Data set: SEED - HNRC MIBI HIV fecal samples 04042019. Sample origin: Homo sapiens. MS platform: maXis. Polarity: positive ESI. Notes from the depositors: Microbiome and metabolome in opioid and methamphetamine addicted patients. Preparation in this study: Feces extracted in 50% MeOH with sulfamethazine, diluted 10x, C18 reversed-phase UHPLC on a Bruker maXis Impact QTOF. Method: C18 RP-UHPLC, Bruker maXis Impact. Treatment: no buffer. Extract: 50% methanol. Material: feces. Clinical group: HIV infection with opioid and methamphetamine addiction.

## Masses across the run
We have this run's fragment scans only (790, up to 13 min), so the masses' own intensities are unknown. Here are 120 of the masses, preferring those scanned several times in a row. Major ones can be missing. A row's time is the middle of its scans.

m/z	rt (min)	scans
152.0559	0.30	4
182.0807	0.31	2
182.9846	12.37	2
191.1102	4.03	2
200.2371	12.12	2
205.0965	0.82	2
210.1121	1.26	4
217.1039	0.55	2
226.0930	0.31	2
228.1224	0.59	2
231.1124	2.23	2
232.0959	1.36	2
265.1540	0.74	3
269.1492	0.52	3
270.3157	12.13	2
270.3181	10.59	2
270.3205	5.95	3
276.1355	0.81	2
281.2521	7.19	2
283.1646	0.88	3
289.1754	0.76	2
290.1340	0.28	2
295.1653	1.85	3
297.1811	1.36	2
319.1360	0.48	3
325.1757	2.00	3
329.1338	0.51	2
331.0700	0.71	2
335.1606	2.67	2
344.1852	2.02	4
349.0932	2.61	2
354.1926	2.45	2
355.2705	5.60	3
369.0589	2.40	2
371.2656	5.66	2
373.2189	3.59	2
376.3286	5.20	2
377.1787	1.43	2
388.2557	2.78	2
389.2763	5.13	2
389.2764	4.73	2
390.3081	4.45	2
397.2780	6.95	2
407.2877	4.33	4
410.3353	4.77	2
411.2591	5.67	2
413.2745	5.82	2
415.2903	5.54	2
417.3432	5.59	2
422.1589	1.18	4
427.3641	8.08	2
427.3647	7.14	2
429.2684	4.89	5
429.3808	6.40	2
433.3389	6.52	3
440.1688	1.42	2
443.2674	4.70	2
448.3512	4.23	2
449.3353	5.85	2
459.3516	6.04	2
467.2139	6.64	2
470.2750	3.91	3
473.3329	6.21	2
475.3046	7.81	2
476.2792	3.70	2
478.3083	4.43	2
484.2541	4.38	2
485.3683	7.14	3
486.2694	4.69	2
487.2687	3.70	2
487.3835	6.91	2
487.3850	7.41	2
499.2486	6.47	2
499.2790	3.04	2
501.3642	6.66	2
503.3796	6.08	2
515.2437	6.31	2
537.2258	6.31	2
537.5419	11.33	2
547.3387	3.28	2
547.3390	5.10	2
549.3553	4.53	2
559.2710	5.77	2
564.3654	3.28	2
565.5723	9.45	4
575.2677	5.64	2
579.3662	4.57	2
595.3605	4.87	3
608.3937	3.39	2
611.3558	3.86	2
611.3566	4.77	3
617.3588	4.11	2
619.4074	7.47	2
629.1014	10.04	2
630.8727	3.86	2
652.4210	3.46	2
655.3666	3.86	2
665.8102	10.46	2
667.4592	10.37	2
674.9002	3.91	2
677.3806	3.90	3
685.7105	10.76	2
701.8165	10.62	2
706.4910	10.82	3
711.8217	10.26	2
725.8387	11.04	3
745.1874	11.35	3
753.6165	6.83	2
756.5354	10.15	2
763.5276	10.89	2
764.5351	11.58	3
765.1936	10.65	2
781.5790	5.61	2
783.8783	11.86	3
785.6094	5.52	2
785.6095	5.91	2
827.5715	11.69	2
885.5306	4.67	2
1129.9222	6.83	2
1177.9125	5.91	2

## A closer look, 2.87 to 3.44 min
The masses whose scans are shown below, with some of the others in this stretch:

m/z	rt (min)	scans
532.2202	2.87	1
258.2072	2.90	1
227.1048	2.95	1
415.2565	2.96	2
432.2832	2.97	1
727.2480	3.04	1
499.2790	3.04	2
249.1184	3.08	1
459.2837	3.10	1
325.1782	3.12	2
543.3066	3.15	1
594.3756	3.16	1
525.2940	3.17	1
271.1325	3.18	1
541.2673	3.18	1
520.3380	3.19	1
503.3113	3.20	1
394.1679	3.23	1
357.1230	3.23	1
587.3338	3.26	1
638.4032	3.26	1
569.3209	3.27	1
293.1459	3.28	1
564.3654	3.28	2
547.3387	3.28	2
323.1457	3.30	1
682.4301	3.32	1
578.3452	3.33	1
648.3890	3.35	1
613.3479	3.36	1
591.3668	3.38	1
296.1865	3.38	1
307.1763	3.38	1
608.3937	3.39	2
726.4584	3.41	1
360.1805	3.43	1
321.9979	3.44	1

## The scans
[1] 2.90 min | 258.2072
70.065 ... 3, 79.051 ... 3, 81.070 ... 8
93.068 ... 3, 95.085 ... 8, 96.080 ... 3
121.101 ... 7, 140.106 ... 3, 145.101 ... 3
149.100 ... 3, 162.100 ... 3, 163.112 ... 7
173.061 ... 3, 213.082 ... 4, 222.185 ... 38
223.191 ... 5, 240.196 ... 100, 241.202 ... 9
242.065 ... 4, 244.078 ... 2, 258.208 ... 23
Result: Ion C14H28NO3+, likely [M+H]+ of C14H27NO3; structure open.
Candidates for C14H27NO3 [M+H]+, with the chance of each: CC1NC(CCCCCCCC(=O)O)CCC1O, p=21%; none of these, p=79%

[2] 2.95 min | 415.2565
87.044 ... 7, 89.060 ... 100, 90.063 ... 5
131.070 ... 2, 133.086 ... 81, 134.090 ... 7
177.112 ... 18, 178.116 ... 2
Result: [M+H]+, C18H38O10, OCCOCCOCCOCCOCCOCCOCCOCCOCCO, Nonaethylene glycol [level 2]

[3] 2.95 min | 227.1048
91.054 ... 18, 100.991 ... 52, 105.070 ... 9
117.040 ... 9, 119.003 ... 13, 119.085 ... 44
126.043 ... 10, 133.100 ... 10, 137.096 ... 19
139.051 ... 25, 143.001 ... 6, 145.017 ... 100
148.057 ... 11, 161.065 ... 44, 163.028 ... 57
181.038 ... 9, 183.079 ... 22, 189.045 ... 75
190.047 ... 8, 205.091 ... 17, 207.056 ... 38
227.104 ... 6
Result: Low-mass fragments fit 119.085 C9H11+, 105.070 C8H9+, 91.054 C7H7+. Commonly read as 91.054 (benzyl or tropylium), though other structures fit.

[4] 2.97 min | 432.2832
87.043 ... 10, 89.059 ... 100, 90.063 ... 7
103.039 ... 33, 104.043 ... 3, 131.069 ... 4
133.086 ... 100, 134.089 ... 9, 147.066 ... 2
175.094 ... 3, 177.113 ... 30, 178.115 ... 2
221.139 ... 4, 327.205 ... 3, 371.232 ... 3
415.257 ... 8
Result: Comes out with scan 2, and together they fit one molecule, C18H38O10, as [M+H]+ there and [M+NH4]+ here. Likely Nonaethylene glycol, OCCOCCOCCOCCOCCOCCOCCOCCOCCO (C18H38O10, [M+NH4]+). Class: Organooxygen compounds.
Candidates for C18H38O10 [M+NH4]+, with the chance of each: Nonaethylene glycol, OCCOCCOCCOCCOCCOCCOCCOCCOCCO, p=86%; none of these, p=14%

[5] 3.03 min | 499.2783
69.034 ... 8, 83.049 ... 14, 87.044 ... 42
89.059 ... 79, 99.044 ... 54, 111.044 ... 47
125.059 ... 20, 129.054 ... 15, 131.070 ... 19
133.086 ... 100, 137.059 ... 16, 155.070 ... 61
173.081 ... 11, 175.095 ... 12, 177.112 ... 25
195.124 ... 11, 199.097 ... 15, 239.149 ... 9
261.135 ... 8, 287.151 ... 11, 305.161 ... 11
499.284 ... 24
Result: Ion C22H43O12+, likely [M+H]+ of C22H42O12; structure open.
Candidates for C22H42O12 [M+H]+, with the chance of each: OCCOCCOCCOCCOC1COC2C(OCCOCCOCCOCCO)COC12, p=43%; O=C(CCCCC(=O)OCCOCCOCCOCCO)OCCOCCOCCOCCO, p=11%; none of these, p=46%

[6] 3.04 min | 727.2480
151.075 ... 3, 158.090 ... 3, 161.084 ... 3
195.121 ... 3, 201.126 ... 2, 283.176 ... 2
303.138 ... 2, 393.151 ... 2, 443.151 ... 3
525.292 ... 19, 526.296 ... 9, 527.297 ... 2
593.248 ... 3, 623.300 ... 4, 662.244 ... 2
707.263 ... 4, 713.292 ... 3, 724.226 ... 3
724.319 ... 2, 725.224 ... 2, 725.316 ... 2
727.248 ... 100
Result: Unknown.

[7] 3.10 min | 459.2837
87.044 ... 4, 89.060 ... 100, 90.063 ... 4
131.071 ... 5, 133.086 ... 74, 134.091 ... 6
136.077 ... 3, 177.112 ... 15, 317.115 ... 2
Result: Likely decaethylene glycol, OCCOCCOCCOCCOCCOCCOCCOCCOCCOCCO (C20H42O11, [M+H]+). Class: Organooxygen compounds.
Candidates for C20H42O11 [M+H]+, with the chance of each: decaethylene glycol, OCCOCCOCCOCCOCCOCCOCCOCCOCCOCCO, p=89%; none of these, p=11%

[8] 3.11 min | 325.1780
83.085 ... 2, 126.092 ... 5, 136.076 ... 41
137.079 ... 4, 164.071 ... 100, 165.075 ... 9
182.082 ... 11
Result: Ion formula probably C19H26NaO3+. This ion alone may not settle the call. Some main peaks are unassigned, so the spectrum may be mixed.

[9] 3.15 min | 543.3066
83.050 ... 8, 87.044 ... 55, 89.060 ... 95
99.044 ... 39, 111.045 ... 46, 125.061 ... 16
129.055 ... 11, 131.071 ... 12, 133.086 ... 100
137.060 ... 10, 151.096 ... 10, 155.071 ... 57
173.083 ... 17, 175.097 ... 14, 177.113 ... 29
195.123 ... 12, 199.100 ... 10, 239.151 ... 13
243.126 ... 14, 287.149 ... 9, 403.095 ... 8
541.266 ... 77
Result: Low-mass fragments fit 125.061 C7H9O2+, 89.060 C4H9O2+, 87.044 C4H7O2+. Commonly read as 89.060 (polyethylene glycol unit), though other structures fit.

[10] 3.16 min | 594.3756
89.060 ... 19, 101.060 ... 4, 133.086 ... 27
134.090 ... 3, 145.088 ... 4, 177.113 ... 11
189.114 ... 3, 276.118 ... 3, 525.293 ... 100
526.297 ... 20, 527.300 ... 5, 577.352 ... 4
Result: Ion C25H56NO14+, likely [M+NH4]+ of C25H52O14; structure open. Some main peaks are unassigned, so the spectrum may be mixed.

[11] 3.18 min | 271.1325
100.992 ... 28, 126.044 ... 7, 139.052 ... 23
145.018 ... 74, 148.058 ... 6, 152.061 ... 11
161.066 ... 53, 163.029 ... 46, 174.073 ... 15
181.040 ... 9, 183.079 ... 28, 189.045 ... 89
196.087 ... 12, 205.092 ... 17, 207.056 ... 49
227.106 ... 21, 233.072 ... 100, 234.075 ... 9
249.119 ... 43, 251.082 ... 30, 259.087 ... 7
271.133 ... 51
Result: Probably not a sample metabolite as such: calcium adduct ion, CaC9H24N2O3Na+.

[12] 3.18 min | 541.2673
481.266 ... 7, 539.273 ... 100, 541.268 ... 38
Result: Ion formula probably C22H46KO12+. This ion alone may not settle the call. Some main peaks are unassigned, so the spectrum may be mixed.

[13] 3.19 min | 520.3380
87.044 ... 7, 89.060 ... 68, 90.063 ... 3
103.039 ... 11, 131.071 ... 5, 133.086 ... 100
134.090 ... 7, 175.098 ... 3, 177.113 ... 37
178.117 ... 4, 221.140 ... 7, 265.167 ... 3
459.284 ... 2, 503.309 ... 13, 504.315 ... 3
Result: Mass differences fit NH3 to 503.309. Likely undecaethylene glycol, OCCOCCOCCOCCOCCOCCOCCOCCOCCOCCOCCO (C22H46O12, [M+NH4]+).
Candidates for C22H46O12 [M+NH4]+, with the chance of each: undecaethylene glycol, OCCOCCOCCOCCOCCOCCOCCOCCOCCOCCOCCO, p=85%; none of these, p=15%

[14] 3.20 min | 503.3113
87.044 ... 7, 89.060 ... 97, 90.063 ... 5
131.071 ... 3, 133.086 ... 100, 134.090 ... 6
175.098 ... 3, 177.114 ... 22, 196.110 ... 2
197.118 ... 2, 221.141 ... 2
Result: Appears at about the same time as scan 13, and together they fit one molecule, C22H46O12, as [M+NH4]+ there and [M+H]+ here. Best structure, with high confidence: undecaethylene glycol, OCCOCCOCCOCCOCCOCCOCCOCCOCCOCCOCCO (C22H46O12, [M+H]+).
Candidates for C22H46O12 [M+H]+, with the chance of each: undecaethylene glycol, OCCOCCOCCOCCOCCOCCOCCOCCOCCOCCOCCO, p=96%; none of these, p=4%

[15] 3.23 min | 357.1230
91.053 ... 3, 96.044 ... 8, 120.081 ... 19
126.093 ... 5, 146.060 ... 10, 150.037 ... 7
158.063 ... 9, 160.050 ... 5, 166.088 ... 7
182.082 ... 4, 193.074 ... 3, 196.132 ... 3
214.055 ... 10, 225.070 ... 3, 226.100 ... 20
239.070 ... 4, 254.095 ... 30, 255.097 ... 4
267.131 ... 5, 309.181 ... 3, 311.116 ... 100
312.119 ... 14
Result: Mass differences fit CH2O2 to 311.116. Ion formula probably C17H17N4O5+.

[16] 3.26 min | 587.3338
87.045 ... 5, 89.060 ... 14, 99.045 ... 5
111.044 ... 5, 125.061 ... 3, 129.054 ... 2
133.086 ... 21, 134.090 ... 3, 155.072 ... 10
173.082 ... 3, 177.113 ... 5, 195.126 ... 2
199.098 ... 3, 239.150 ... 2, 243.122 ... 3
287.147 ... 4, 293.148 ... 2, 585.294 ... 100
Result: Low-mass fragments fit 89.060 C4H9O2+, 87.045 C4H7O2+.

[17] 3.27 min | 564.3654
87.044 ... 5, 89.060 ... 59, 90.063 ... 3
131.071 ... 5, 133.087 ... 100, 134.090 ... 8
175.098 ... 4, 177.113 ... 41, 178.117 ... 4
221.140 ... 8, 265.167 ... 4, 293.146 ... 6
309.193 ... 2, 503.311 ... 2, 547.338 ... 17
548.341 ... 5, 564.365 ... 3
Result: Mass differences fit NH3 to 547.338. Low-mass fragments fit 89.060 C4H9O2+, 87.044 C4H7O2+. Commonly read as 89.060 (polyethylene glycol unit), though other structures fit. Formula candidates: C30H50N3O7+ 0.61.

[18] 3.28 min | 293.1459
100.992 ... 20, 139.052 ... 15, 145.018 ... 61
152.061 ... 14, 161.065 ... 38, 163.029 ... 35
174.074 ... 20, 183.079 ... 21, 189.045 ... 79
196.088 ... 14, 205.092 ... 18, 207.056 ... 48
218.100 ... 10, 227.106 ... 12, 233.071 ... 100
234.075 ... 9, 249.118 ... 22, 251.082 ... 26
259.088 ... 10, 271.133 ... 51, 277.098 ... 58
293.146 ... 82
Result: Probably not a sample metabolite as such: calcium adduct ion, CaC15H25O3+.

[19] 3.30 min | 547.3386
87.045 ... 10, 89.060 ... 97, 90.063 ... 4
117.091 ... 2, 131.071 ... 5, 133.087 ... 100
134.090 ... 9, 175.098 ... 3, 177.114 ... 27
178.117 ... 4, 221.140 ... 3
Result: [M+H]+ of C24H50O13; best candidate, uncertain: dodecaethylene glycol, OCCOCCOCCOCCOCCOCCOCCOCCOCCOCCOCCOCCO. Class: Organooxygen compounds.
Candidates for C24H50O13 [M+H]+, with the chance of each: dodecaethylene glycol, OCCOCCOCCOCCOCCOCCOCCOCCOCCOCCOCCOCCO, p=69%; none of these, p=31%

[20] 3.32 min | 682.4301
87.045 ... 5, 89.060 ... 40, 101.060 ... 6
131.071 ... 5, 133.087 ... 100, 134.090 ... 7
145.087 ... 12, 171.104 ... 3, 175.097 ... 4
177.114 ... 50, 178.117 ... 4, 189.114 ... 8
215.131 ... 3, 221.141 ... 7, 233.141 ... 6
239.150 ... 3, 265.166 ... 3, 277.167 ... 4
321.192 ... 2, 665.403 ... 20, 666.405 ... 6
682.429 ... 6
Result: Mass differences fit NH3 to 665.403. Ion formula probably C29H64NO16+.

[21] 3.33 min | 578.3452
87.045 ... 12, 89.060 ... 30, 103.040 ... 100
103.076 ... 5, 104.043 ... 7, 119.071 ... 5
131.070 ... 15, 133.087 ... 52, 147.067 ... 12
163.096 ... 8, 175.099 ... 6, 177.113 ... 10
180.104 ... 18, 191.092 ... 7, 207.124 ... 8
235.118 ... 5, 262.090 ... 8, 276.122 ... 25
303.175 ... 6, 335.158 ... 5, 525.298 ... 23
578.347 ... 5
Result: Low-mass fragments fit 103.076 C5H11O2+, 89.060 C4H9O2+, 87.045 C4H7O2+. Commonly read as 89.060 (polyethylene glycol unit), though other structures fit.

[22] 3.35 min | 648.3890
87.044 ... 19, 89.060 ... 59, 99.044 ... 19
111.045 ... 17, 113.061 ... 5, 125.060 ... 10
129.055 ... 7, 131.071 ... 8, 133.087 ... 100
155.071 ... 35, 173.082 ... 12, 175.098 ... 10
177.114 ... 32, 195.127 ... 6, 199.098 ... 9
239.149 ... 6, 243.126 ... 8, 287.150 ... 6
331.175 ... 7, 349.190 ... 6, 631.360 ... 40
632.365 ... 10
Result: Mass differences fit NH3 to 631.360. Ion formula probably C28H54N7O10+. This ion alone may not settle the call.

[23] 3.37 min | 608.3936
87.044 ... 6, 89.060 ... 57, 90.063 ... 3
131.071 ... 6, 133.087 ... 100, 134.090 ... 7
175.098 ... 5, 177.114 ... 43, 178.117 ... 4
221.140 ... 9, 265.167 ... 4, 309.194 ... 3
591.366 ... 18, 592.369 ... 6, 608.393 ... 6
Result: Mass differences fit NH3 to 591.366. Low-mass fragments fit 89.060 C4H9O2+, 87.044 C4H7O2+. Commonly read as 89.060 (polyethylene glycol unit), though other structures fit. Formula candidates: C32H54N3O8+ 0.09.

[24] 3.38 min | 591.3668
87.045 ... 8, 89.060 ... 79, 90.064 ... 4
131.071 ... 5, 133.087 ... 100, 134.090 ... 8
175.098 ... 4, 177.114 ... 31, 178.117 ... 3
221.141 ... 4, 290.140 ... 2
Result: Low-mass fragments fit 89.060 C4H9O2+, 87.045 C4H7O2+. Commonly read as 89.060 (polyethylene glycol unit), though other structures fit.

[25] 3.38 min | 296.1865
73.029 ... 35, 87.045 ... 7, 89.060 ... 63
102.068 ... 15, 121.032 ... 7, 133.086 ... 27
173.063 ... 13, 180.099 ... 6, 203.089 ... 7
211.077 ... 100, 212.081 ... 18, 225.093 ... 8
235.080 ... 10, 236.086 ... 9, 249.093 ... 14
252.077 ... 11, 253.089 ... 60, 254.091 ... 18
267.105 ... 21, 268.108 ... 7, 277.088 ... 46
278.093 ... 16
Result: Low-mass fragments fit 89.060 C4H9O2+, 87.045 C4H7O2+, 73.029 C3H5O2+. Commonly read as 89.060 (polyethylene glycol unit), though other structures fit.

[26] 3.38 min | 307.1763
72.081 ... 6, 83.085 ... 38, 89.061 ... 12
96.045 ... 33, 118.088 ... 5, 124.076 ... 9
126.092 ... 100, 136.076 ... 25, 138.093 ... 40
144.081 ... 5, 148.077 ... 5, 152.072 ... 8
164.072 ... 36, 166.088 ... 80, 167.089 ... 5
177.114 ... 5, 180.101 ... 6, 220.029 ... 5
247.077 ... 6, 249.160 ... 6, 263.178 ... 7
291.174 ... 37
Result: Low-mass fragments fit 136.076 C8H10NO+, 126.092 C7H12NO+, 96.045 C5H6NO+, 89.061 C4H9O2+, 83.085 C6H11+. Commonly read as 136.076 (tyrosine immonium), though other structures fit.

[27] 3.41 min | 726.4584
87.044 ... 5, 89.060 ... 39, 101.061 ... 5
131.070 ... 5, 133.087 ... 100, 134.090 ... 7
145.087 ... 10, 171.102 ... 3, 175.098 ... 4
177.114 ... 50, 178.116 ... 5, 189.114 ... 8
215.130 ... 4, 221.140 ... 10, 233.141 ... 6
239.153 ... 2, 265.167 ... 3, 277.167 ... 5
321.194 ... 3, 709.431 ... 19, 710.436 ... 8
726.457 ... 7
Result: Mass differences fit NH3 to 709.431. Low-mass fragments fit 101.061 C5H9O2+, 89.060 C4H9O2+. Commonly read as 89.060 (polyethylene glycol unit), though other structures fit. Formula candidates: C42H64NO9+ 0.34.

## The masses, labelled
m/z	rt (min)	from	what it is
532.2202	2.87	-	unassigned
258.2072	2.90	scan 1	probably C14H27NO3 [M+H]+
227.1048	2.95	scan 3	unassigned
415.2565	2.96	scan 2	putatively Nonaethylene glycol, C18H38O10 [M+H]+, usually a lab contaminant
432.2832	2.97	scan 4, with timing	probably [M+NH4]+ of the molecule that gives 415.2565 (putatively Nonaethylene glycol), usually a lab contaminant
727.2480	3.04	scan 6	unassigned
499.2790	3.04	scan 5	probably C22H42O12 [M+H]+
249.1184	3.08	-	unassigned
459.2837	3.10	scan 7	likely decaethylene glycol, C20H42O11 [M+H]+, usually a lab contaminant
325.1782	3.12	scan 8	tentatively C19H26NaO3+ (the spectrum may be mixed)
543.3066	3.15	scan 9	unassigned
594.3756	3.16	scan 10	probably C25H52O14 [M+NH4]+ (the spectrum may be mixed)
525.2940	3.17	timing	probably [M+Na]+ of the molecule that gives 503.3113 (undecaethylene glycol), usually a lab contaminant
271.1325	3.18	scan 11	probably a calcium adduct ion
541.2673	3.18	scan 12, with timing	probably [M+K]+ of the molecule that gives 503.3113 (undecaethylene glycol), usually a lab contaminant
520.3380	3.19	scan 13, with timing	probably [M+NH4]+ of the molecule that gives 503.3113 (undecaethylene glycol), usually a lab contaminant
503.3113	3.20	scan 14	undecaethylene glycol, C22H46O12 [M+H]+, usually a lab contaminant
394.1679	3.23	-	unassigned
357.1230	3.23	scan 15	tentatively C17H17N4O5+
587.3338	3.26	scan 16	unassigned
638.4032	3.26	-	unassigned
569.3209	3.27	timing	probably [M+Na]+ of the molecule that gives 547.3387 (tentatively dodecaethylene glycol), usually a lab contaminant
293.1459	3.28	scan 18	probably a calcium adduct ion
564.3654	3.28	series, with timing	probably [M+NH4]+ of the molecule that gives 547.3387 (tentatively dodecaethylene glycol), usually a lab contaminant
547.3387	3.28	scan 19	tentatively dodecaethylene glycol, C24H50O13 [M+H]+, usually a lab contaminant
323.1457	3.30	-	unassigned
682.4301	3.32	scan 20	tentatively C29H64NO16+
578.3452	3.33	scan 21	unassigned
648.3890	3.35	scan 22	tentatively C28H54N7O10+
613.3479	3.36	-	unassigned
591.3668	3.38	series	probably an ethoxylated polymer, in a series with steps of C2H4O
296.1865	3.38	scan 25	unassigned
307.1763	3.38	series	probably an ethoxylated polymer, in a series with steps of C2H4O
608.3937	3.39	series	probably an ethoxylated polymer, in a series with steps of C2H4O
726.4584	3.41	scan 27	unassigned
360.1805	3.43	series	probably an ethoxylated polymer, in a series with steps of C2H4O
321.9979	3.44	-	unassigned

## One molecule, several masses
- At 2.96 min, 2 masses probably come from one molecule, putatively Nonaethylene glycol (C18H38O10), usually a lab contaminant: 415.2565 [M+H]+ and 432.2832 [M+NH4]+.
- At 3.20 min, 4 masses probably come from one molecule, undecaethylene glycol (C22H46O12), usually a lab contaminant: 503.3113 [M+H]+, 525.2940 [M+Na]+, 520.3380 [M+NH4]+ and 541.2673 [M+K]+.
- At 3.28 min, 3 masses probably come from one molecule, tentatively dodecaethylene glycol (C24H50O13), usually a lab contaminant: 547.3387 [M+H]+, 569.3209 [M+Na]+ and 564.3654 [M+NH4]+.